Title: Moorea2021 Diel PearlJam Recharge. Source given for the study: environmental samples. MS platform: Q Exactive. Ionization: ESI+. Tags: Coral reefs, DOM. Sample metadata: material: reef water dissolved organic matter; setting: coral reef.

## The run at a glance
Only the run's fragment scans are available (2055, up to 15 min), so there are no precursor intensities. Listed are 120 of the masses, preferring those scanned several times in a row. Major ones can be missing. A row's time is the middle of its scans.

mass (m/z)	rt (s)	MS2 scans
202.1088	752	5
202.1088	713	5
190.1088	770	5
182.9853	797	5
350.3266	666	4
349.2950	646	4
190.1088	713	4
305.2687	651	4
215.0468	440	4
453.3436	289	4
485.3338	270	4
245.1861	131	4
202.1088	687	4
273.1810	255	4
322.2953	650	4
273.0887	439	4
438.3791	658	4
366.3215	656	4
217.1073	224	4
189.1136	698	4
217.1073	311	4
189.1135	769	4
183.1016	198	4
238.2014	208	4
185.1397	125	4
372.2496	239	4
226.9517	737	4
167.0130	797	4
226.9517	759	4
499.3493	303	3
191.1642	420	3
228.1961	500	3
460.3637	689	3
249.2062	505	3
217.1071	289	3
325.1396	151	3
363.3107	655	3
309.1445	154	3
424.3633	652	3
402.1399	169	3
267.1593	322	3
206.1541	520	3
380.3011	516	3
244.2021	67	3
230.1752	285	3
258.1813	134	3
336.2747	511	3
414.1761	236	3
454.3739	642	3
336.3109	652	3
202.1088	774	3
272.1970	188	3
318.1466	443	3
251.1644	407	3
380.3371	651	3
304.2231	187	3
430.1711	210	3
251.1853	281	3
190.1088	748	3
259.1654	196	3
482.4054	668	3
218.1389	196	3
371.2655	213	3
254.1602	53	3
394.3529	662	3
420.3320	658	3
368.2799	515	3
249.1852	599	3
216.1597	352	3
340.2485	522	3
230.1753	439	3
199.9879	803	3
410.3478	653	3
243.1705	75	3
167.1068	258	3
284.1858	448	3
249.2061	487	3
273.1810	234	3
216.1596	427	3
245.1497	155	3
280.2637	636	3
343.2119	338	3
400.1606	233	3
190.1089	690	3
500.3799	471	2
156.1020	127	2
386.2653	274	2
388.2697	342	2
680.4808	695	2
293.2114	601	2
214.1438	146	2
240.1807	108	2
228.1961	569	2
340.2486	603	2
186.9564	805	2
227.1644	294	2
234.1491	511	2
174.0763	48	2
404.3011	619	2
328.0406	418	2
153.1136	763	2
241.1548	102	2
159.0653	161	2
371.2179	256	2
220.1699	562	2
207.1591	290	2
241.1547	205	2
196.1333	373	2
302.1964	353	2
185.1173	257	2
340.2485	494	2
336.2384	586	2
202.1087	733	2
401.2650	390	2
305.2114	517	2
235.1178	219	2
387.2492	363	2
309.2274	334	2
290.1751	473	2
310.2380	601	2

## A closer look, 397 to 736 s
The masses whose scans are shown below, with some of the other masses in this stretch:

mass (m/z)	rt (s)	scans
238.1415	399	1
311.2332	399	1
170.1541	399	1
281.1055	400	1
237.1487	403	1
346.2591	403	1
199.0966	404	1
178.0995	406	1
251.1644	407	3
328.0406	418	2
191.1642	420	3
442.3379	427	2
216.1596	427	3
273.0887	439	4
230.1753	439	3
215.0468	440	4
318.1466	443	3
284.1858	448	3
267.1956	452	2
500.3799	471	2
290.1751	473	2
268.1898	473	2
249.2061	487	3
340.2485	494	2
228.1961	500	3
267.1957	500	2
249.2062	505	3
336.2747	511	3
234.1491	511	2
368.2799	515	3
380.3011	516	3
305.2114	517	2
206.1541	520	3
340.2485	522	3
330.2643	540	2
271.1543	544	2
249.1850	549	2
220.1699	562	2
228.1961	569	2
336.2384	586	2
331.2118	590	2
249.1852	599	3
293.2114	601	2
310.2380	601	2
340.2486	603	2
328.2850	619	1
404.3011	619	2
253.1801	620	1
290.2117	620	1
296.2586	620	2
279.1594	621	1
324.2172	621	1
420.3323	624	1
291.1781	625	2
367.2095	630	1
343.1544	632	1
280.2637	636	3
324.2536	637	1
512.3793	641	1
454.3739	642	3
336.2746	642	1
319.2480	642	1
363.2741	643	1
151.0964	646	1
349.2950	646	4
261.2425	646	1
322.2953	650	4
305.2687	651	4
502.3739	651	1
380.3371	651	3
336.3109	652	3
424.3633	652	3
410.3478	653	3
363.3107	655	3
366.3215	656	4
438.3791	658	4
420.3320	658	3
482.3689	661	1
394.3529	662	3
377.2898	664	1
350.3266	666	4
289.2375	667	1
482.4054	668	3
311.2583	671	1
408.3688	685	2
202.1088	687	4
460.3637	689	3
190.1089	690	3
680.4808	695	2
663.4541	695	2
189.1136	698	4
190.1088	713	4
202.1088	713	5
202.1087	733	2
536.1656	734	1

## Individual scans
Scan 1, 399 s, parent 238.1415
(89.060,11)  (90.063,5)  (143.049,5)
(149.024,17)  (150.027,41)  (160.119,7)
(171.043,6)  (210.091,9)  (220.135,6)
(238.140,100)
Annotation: The ion is C11H21NNaO3+. Another ion of the same compound would help confirm this.

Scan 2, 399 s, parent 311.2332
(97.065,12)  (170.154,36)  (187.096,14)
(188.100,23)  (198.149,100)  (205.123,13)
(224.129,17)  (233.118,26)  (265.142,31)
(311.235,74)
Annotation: Tentative composition C17H31N2O3+. This scan alone may not settle the call. Confidence 0.82.
Peak formulas, by exact mass: m/z 97.065 C6H9O+ | m/z 170.154 C10H20NO+ | m/z 198.149 C11H20NO2+ | m/z 224.129 C12H18NO3+ loss of C5H13N | m/z 311.235 C17H31N2O3+ (precursor)

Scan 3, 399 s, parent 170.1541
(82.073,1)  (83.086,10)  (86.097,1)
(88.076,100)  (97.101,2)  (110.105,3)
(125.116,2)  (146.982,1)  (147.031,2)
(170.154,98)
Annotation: C10H20NO+; most likely C10H19NO as [M+H]+. No structure assigned. Confidence 0.75.
Peak formulas, by exact mass: m/z 83.086 C6H11+ loss of C4H9NO | m/z 88.076 C4H10NO+ loss of C6H10 | m/z 170.154 C10H20NO+ (precursor)

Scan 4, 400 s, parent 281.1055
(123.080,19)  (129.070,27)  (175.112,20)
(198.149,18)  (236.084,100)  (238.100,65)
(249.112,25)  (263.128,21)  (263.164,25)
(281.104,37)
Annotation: Tentative composition C14H18ClN2O2+. This scan alone may not settle the call. Confidence 0.77.
Peak formulas, by exact mass: m/z 123.080 C8H11O+ | m/z 129.070 C10H9+ | m/z 175.112 C12H15O+ | m/z 236.084 C13H15ClNO+ loss of CH3NO | m/z 238.100 C13H17ClNO+ loss of HNCO | m/z 281.104 C14H18ClN2O2+ (precursor)

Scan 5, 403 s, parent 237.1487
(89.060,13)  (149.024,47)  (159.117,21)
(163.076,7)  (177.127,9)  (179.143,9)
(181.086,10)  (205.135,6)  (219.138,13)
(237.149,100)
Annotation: C14H21O3+; most likely C14H20O3 as [M+H]+. No structure assigned. Confidence 0.96.
Peak formulas, by exact mass: m/z 159.117 C12H15+ loss of C2H6O3 | m/z 163.076 C10H11O2+ loss of C4H10O | m/z 177.127 C12H17O+ loss of C2H4O2 | m/z 179.143 C12H19O+ loss of C2H2O2 | m/z 181.086 C10H13O3+ loss of C4H8 | m/z 219.138 C14H19O2+ loss of H2O | m/z 237.149 C14H21O3+ (precursor)

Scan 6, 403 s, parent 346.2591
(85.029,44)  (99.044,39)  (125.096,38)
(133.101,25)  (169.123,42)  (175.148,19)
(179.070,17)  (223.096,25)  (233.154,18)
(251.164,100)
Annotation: C18H36NO5+; most likely C18H32O5 as [M+NH4]+. No structure assigned. Confidence 0.80.
Peak formulas, by exact mass: m/z 85.029 C4H5O2+ | m/z 99.044 C5H7O2+ | m/z 125.096 C8H13O+ | m/z 133.101 C10H13+ | m/z 169.123 C10H17O2+ | m/z 175.148 C13H19+ | m/z 179.070 C10H11O3+ | m/z 233.154 C15H21O2+ | m/z 251.164 C15H23O3+

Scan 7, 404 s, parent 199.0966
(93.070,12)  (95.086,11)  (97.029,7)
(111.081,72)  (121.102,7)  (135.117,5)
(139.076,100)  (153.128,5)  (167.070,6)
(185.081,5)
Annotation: C10H15O4+; most likely C10H14O4 as [M+H]+. No structure assigned. Confidence 0.75.
Peak formulas, by exact mass: m/z 93.070 C7H9+ | m/z 95.086 C7H11+ | m/z 97.029 C5H5O2+ | m/z 111.081 C7H11O+ loss of C3H4O3 | m/z 121.102 C9H13+ loss of CH2O4 | m/z 139.076 C8H11O2+ loss of C2H4O2 | m/z 167.070 C9H11O3+ loss of CH4O | m/z 185.081 C9H13O4+ loss of CH2

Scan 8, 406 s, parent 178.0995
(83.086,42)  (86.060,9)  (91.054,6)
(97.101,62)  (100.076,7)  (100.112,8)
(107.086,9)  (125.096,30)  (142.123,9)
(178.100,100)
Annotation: [M+H]+ of C8H16ClNO; best candidate, uncertain: 8-chlorooctanamide, NC(=O)CCCCCCCCl. Confidence 0.64. Likely class: Fatty Acyls.
Peak formulas, by exact mass: m/z 83.086 C6H11+ loss of C2H6ClNO | m/z 86.060 C4H8NO+ loss of C4H9Cl | m/z 97.101 C7H13+ loss of CH4ClNO | m/z 100.076 C5H10NO+ loss of C3H7Cl | m/z 100.112 C6H14N+ loss of C2H3ClO | m/z 142.123 C8H16NO+ loss of HCl | m/z 178.100 C8H17ClNO+ (precursor)
Candidates for C8H16ClNO [M+H]+, with the chance of each: 8-chlorooctanamide, NC(=O)CCCCCCCCl 0.64 | other 0.36

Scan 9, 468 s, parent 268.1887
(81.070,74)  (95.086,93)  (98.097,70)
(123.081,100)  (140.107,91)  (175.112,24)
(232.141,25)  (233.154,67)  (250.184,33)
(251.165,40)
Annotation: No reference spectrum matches. Formula: undetermined. By mass alone: 98.097 C6H12N+.

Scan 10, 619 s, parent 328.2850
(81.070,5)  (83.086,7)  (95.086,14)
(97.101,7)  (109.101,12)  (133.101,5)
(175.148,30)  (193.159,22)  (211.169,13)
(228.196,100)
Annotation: The ion is C19H38NO3+. This scan alone may not settle the call. Confidence 0.96.
Peak formulas, by exact mass: m/z 81.070 C6H9+ | m/z 83.086 C6H11+ | m/z 95.086 C7H11+ | m/z 97.101 C7H13+ | m/z 109.101 C8H13+ | m/z 133.101 C10H13+ | m/z 175.148 C13H19+ | m/z 211.169 C13H23O2+ | m/z 228.196 C13H26NO2+

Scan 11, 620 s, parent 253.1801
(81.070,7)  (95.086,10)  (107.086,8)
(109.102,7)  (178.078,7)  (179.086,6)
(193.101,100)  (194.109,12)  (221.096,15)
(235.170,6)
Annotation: The ion is C15H25O3+. This scan alone may not settle the call. Much of the strong signal is not assigned to this ion.

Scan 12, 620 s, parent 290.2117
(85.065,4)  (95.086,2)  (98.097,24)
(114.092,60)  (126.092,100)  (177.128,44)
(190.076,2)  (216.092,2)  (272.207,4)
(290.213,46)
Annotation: Tentative composition C18H28NO2+. Confidence 0.82.
Peak formulas, by exact mass: m/z 85.065 C5H9O+ | m/z 98.097 C6H12N+ | m/z 114.092 C6H12NO+ | m/z 126.092 C7H12NO+ | m/z 177.128 C12H17O+ | m/z 290.213 C18H28NO2+ (precursor)

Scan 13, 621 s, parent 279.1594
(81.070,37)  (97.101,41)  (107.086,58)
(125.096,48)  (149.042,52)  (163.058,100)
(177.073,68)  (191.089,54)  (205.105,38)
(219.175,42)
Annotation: C16H23O4+; most likely C16H22O4 as [M+H]+. No structure assigned. Confidence 0.88.
Peak formulas, by exact mass: m/z 81.070 C6H9+ | m/z 97.101 C7H13+ | m/z 107.086 C8H11+ | m/z 125.096 C8H13O+

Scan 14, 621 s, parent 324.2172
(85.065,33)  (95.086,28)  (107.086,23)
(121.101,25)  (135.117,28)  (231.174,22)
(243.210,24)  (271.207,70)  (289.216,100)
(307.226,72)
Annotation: Tentative composition C18H30NO4+. Another ion of the same compound would help confirm this. Confidence 0.77.
Peak formulas, by exact mass: m/z 85.065 C5H9O+ | m/z 95.086 C7H11+ | m/z 107.086 C8H11+ | m/z 121.101 C9H13+ | m/z 135.117 C10H15+ | m/z 231.174 C16H23O+ loss of C2H7NO3

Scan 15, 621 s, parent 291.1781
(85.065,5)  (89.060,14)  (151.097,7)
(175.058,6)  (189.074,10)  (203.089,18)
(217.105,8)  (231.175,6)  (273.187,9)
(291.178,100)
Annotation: Tentative composition C18H27OS+. This scan alone may not settle the call. Confidence 0.88.
Peak formulas, by exact mass: m/z 85.065 C5H9O+ | m/z 175.058 C11H11S+ | m/z 189.074 C12H13S+ | m/z 203.089 C13H15S+ loss of C5H12O | m/z 217.105 C14H17S+ loss of C4H10O | m/z 231.175 C16H23O+ loss of C2H4S | m/z 291.178 C18H27OS+ (precursor)

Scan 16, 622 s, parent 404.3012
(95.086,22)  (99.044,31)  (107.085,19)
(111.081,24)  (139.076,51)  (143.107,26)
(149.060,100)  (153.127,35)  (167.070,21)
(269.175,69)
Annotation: Tentative composition C21H42NO6+. Confidence 0.53.
Peak formulas, by exact mass: m/z 95.086 C7H11+ | m/z 99.044 C5H7O2+ | m/z 107.085 C8H11+ | m/z 111.081 C7H11O+ | m/z 139.076 C8H11O2+ | m/z 143.107 C8H15O2+ | m/z 149.060 C9H9O2+ | m/z 153.127 C10H17O+ | m/z 167.070 C9H11O3+

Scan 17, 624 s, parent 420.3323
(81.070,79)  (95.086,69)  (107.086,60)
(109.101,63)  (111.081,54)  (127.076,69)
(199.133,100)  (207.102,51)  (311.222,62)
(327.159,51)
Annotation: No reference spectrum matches. Ranked ion formulas (unconfirmed): C22H46NO6+, score 0.76. If C22H46NO6+: peaks explained: 207.102 C12H15O3+, 199.133 C11H19O3+, 127.076 C7H11O2+, 111.081 C7H11O+, 109.101 C8H13+, 107.086 C8H11+, 95.086 C7H11+, 81.070 C6H9+.

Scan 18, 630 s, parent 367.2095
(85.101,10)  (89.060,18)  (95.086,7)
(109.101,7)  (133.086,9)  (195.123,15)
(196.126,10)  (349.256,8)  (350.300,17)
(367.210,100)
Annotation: C18H32NaO6+; most likely C18H32O6 as [M+Na]+. No structure assigned. Confidence 0.93. Likely class: Fatty Acyls. Another ion of the same compound would help confirm this.
Peak formulas, by exact mass: m/z 85.101 C6H13+ | m/z 89.060 C4H9O2+ | m/z 95.086 C7H11+ | m/z 109.101 C8H13+ | m/z 133.086 C6H13O3+ | m/z 195.123 C8H19O5+ | m/z 367.210 C18H32NaO6+ (precursor)

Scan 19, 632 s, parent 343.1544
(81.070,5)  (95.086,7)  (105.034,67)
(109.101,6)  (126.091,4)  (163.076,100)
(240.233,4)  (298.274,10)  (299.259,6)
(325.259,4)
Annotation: The ion is C20H23O5+. Confidence 0.99.
Peak formulas, by exact mass: m/z 81.070 C6H9+ | m/z 95.086 C7H11+ | m/z 105.034 C7H5O+ | m/z 109.101 C8H13+ | m/z 163.076 C10H11O2+

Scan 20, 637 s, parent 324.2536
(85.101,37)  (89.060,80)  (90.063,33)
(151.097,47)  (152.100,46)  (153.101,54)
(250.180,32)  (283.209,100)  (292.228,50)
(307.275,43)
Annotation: Tentative composition C19H34NO3+.

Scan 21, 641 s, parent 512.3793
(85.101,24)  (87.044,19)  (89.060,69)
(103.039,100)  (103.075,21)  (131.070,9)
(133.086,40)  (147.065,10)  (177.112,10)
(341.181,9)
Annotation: C25H54NO9+; most likely C25H50O9 as [M+NH4]+. No structure assigned. Confidence 0.96.
Peak formulas, by exact mass: m/z 85.101 C6H13+ | m/z 87.044 C4H7O2+ | m/z 89.060 C4H9O2+ | m/z 103.039 C4H7O3+ | m/z 103.075 C5H11O2+ | m/z 131.070 C6H11O3+ | m/z 133.086 C6H13O3+ | m/z 147.065 C6H11O4+ | m/z 177.112 C8H17O4+ | m/z 341.181 C14H29O9+
Candidates for C25H50O9 [M+NH4]+, with the chance of each: CCCCCCCCCCCOCCOCCOCCOCCOCCOCCOCC(=O)O 0.43 | other 0.57

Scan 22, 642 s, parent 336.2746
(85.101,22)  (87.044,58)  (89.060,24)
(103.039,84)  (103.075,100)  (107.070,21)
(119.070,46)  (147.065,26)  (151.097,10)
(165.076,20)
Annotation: C17H38NO5+; most likely C17H34O5 as [M+NH4]+. No structure assigned. Confidence 0.88.
Peak formulas, by exact mass: m/z 85.101 C6H13+ | m/z 87.044 C4H7O2+ | m/z 103.039 C4H7O3+ | m/z 103.075 C5H11O2+ | m/z 107.070 C4H11O3+ | m/z 119.070 C5H11O3+ | m/z 147.065 C6H11O4+ | m/z 151.097 C6H15O4+ | m/z 165.076 C6H13O5+
Candidates for C17H34O5 [M+NH4]+, with the chance of each: 2-[2-(2-undecoxyethoxy)ethoxy]acetic acid, CCCCCCCCCCCOCCOCCOCC(=O)O 0.43 | other 0.57

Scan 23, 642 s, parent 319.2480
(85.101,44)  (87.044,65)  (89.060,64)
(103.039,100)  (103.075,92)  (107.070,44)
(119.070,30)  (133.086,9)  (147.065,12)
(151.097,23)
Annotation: Comes out with scan 22, and the two masses fit one molecule, C17H34O5, as [M+NH4]+ there and [M+H]+ here. The ion is then C17H35O5+.
Peak formulas, by exact mass: m/z 85.101 C6H13+ | m/z 87.044 C4H7O2+ | m/z 103.039 C4H7O3+ | m/z 103.075 C5H11O2+ | m/z 107.070 C4H11O3+ | m/z 119.070 C5H11O3+ | m/z 147.065 C6H11O4+ | m/z 151.097 C6H15O4+

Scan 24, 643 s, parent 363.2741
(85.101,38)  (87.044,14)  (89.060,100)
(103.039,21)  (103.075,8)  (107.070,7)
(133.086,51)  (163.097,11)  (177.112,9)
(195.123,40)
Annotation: C19H39O6+; most likely C19H38O6 as [M+H]+. No structure assigned. Confidence 0.84.
Peak formulas, by exact mass: m/z 85.101 C6H13+ | m/z 87.044 C4H7O2+ | m/z 89.060 C4H9O2+ | m/z 103.039 C4H7O3+ | m/z 103.075 C5H11O2+ | m/z 107.070 C4H11O3+ | m/z 133.086 C6H13O3+ | m/z 163.097 C7H15O4+ | m/z 177.112 C8H17O4+ | m/z 195.123 C8H19O5+

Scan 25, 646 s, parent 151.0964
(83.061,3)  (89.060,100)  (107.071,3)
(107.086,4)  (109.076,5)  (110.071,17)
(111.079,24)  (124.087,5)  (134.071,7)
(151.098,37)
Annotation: The ion is C6H15O4+. Confidence 1.00. Likely class: Organooxygen compounds. Possibly formed in the source.
Peak formulas, by exact mass: m/z 89.060 C4H9O2+ loss of C2H6O2 | m/z 151.098 C6H15O4+ (precursor)

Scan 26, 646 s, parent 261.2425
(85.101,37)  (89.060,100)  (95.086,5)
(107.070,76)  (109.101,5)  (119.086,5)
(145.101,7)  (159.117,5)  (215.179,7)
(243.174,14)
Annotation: [M+H]+ of C15H32O3; a weak lead is 2-(2-undecoxyethoxy)ethanol, CCCCCCCCCCCOCCOCCO or something close to it. Confidence 0.69. Likely class: Organooxygen compounds.
Peak formulas, by exact mass: m/z 85.101 C6H13+ | m/z 95.086 C7H11+ | m/z 107.070 C4H11O3+ | m/z 109.101 C8H13+

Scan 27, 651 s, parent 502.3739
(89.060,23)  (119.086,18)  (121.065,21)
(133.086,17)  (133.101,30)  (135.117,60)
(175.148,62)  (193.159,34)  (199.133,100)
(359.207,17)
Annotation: Tentative composition C27H52NO7+. Confidence 0.75.
Peak formulas, by exact mass: m/z 119.086 C9H11+ | m/z 121.065 C8H9O+ | m/z 133.101 C10H13+ | m/z 135.117 C10H15+ | m/z 175.148 C13H19+ | m/z 193.159 C13H21O+ | m/z 199.133 C11H19O3+ | m/z 359.207 C18H31O7+

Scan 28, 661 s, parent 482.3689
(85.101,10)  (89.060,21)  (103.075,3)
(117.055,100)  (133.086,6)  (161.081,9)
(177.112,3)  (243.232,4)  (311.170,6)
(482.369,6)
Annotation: C24H52NO8+; most likely C24H48O8 as [M+NH4]+. No structure assigned. Confidence 0.96.
Peak formulas, by exact mass: m/z 85.101 C6H13+ | m/z 89.060 C4H9O2+ | m/z 117.055 C5H9O3+ | m/z 133.086 C6H13O3+ | m/z 161.081 C7H13O4+ | m/z 243.232 C15H31O2+ | m/z 311.170 C13H27O8+ | m/z 482.369 C24H52NO8+ (precursor)
Candidates for C24H48O8 [M+NH4]+, with the chance of each: CCCCCCCCCCCOCCOCCOCCOCCOCCOCC(=O)OC (in silico) 0.17 | other 0.83

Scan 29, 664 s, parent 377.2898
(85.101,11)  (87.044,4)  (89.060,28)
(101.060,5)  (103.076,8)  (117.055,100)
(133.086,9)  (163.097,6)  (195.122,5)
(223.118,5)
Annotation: C20H41O6+; most likely C20H40O6 as [M+H]+. No structure assigned. Confidence 0.95. Likely class: Carboxylic acids and derivatives.
Peak formulas, by exact mass: m/z 85.101 C6H13+ | m/z 87.044 C4H7O2+ | m/z 89.060 C4H9O2+ | m/z 101.060 C5H9O2+ | m/z 103.076 C5H11O2+ | m/z 117.055 C5H9O3+ | m/z 133.086 C6H13O3+ | m/z 163.097 C7H15O4+ | m/z 195.122 C8H19O5+ | m/z 223.118 C9H19O6+
Candidates for C20H40O6 [M+H]+, with the chance of each: CCCCCCCCCCCOCCOCCOCCOCC(=O)OC (in silico) 0.15 | other 0.85

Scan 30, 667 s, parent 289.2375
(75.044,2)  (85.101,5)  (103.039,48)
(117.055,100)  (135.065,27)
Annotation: C16H33O4+; most likely C16H32O4 as [M+H]+. No structure assigned. Confidence 0.96.
Peak formulas, by exact mass: m/z 85.101 C6H13+ | m/z 103.039 C4H7O3+ | m/z 117.055 C5H9O3+ | m/z 135.065 C5H11O4+

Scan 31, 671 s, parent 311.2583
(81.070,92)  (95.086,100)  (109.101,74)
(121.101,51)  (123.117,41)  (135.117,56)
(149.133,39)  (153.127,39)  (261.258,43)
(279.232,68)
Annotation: The ion is C19H35O3+. Confidence 0.99.
Peak formulas, by exact mass: m/z 81.070 C6H9+ | m/z 95.086 C7H11+ | m/z 109.101 C8H13+ | m/z 121.101 C9H13+ | m/z 123.117 C9H15+ | m/z 135.117 C10H15+ | m/z 149.133 C11H17+ | m/z 153.127 C10H17O+ | m/z 279.232 C18H31O2+ loss of CH4O

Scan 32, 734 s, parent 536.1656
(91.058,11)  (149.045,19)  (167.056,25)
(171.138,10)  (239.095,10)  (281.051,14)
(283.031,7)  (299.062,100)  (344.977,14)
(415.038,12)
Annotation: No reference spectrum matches. Formula: undetermined. By mass alone: 171.138 C10H19O2+, 149.045 C5H9O5+.

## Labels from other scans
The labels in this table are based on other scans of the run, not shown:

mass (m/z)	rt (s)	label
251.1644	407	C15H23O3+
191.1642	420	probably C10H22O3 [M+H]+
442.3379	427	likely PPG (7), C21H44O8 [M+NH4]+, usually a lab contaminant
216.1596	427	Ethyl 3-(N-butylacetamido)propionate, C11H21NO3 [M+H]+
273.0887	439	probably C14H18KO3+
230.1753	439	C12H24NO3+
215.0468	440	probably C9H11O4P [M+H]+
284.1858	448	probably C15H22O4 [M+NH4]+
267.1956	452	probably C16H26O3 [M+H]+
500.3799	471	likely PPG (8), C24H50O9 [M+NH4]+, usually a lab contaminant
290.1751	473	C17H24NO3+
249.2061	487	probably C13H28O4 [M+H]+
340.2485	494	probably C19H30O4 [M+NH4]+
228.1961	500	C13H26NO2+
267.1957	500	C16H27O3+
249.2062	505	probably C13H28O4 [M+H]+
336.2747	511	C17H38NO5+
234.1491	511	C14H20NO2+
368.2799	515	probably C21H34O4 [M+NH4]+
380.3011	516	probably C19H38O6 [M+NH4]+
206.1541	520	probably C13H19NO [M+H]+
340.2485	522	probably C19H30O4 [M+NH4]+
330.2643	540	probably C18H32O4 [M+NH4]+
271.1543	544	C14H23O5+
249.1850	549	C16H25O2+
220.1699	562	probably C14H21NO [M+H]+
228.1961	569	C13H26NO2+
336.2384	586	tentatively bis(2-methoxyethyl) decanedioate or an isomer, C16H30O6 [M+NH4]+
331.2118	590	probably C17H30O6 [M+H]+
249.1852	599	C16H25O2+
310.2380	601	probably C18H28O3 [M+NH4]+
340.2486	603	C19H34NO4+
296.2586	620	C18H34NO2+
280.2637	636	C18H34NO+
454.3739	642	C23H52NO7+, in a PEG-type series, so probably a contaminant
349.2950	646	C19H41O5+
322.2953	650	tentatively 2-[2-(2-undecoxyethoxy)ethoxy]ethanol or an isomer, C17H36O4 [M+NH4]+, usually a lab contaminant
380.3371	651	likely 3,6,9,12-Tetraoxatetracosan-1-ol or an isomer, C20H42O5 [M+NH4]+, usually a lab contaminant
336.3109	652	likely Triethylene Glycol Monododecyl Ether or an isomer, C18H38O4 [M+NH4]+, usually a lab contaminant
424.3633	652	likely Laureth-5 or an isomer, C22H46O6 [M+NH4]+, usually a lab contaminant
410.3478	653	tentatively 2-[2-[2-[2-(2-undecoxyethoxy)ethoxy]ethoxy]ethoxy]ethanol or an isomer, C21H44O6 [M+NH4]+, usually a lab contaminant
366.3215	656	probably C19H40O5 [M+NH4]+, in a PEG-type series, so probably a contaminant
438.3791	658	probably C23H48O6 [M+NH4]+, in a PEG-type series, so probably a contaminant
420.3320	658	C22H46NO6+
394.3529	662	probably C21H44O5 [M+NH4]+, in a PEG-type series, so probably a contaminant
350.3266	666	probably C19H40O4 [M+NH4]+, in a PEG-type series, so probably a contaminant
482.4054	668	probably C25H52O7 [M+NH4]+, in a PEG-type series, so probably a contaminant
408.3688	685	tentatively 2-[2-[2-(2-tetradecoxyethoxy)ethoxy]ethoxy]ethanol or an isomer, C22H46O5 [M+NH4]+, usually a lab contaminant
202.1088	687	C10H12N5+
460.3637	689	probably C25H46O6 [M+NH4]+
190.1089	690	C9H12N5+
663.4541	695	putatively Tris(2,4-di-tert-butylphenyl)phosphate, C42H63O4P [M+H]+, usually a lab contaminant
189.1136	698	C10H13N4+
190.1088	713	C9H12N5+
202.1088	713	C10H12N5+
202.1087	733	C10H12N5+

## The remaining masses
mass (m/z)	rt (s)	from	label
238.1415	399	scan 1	probably C11H21NNaO3+
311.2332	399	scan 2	tentatively C17H31N2O3+
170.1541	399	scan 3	probably C10H19NO [M+H]+
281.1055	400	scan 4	tentatively C14H18ClN2O2+
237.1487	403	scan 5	probably C14H20O3 [M+H]+
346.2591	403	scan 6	probably C18H32O5 [M+NH4]+
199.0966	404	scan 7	probably C10H14O4 [M+H]+
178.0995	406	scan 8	tentatively 8-chlorooctanamide, C8H16ClNO [M+H]+
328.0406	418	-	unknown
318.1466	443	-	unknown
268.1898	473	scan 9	unknown
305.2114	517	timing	probably [M+H-H2O]+ of the molecule that gives 340.2485 (C19H30O4)
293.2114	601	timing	probably [M+H]+ of the molecule that gives 310.2380 (C18H28O3)
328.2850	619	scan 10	probably C19H38NO3+
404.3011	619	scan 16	tentatively C21H42NO6+
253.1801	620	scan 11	probably C15H25O3+ (the spectrum may be mixed)
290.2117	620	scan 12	tentatively C18H28NO2+
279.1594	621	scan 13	probably C16H22O4 [M+H]+
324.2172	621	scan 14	tentatively C18H30NO4+
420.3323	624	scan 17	unknown
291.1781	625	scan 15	tentatively C18H27OS+
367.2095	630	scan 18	probably C18H32O6 [M+Na]+
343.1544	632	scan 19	C20H23O5+
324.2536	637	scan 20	tentatively C19H34NO3+
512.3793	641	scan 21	probably C25H50O9 [M+NH4]+, in a PEG-type series, so probably a contaminant
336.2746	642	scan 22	probably C17H34O5 [M+NH4]+, in a PEG-type series, so probably a contaminant
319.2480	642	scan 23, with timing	probably [M+H]+ of the molecule that gives 336.2746 (C17H34O5), in a PEG-type series, so probably a contaminant
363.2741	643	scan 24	probably C19H38O6 [M+H]+
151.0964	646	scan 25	C6H15O4+
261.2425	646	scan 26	tentatively 2-(2-undecoxyethoxy)ethanol or an isomer, C15H32O3 [M+H]+, usually a lab contaminant
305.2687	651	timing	probably [M+H]+ of the molecule that gives 322.2953 (tentatively 2-[2-(2-undecoxyethoxy)ethoxy]ethanol or an isomer), usually a lab contaminant
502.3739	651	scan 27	tentatively C27H52NO7+
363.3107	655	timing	probably [M+H]+ of the molecule that gives 380.3371 (likely 3,6,9,12-Tetraoxatetracosan-1-ol or an isomer), usually a lab contaminant
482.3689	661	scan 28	probably C24H48O8 [M+NH4]+
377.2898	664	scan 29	probably C20H40O6 [M+H]+
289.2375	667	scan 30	probably C16H32O4 [M+H]+
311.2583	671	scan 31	C19H35O3+
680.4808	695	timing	probably [M+NH4]+ of the molecule that gives 663.4541 (putatively Tris(2,4-di-tert-butylphenyl)phosphate), usually a lab contaminant
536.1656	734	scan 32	unknown

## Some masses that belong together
- At 522 s, 2 masses probably come from one molecule, C19H30O4: 340.2485 [M+NH4]+ and 305.2114 [M+H-H2O]+.
- At 601 s, 2 masses probably come from one molecule, C18H28O3: 310.2380 [M+NH4]+ and 293.2114 [M+H]+.
- At 642 s, 2 masses probably come from one molecule, C17H34O5, in a PEG-type series, so probably a contaminant: 336.2746 [M+NH4]+ and 319.2480 [M+H]+.
- At 650 s, 2 masses probably come from one molecule, tentatively 2-[2-(2-undecoxyethoxy)ethoxy]ethanol or an isomer (C17H36O4), usually a lab contaminant: 322.2953 [M+NH4]+ and 305.2687 [M+H]+.
- At 651 s, 2 masses probably come from one molecule, likely 3,6,9,12-Tetraoxatetracosan-1-ol or an isomer (C20H42O5), usually a lab contaminant: 380.3371 [M+NH4]+ and 363.3107 [M+H]+.
- At 695 s, 2 masses probably come from one molecule, putatively Tris(2,4-di-tert-butylphenyl)phosphate (C42H63O4P), usually a lab contaminant: 663.4541 [M+H]+ and 680.4808 [M+NH4]+.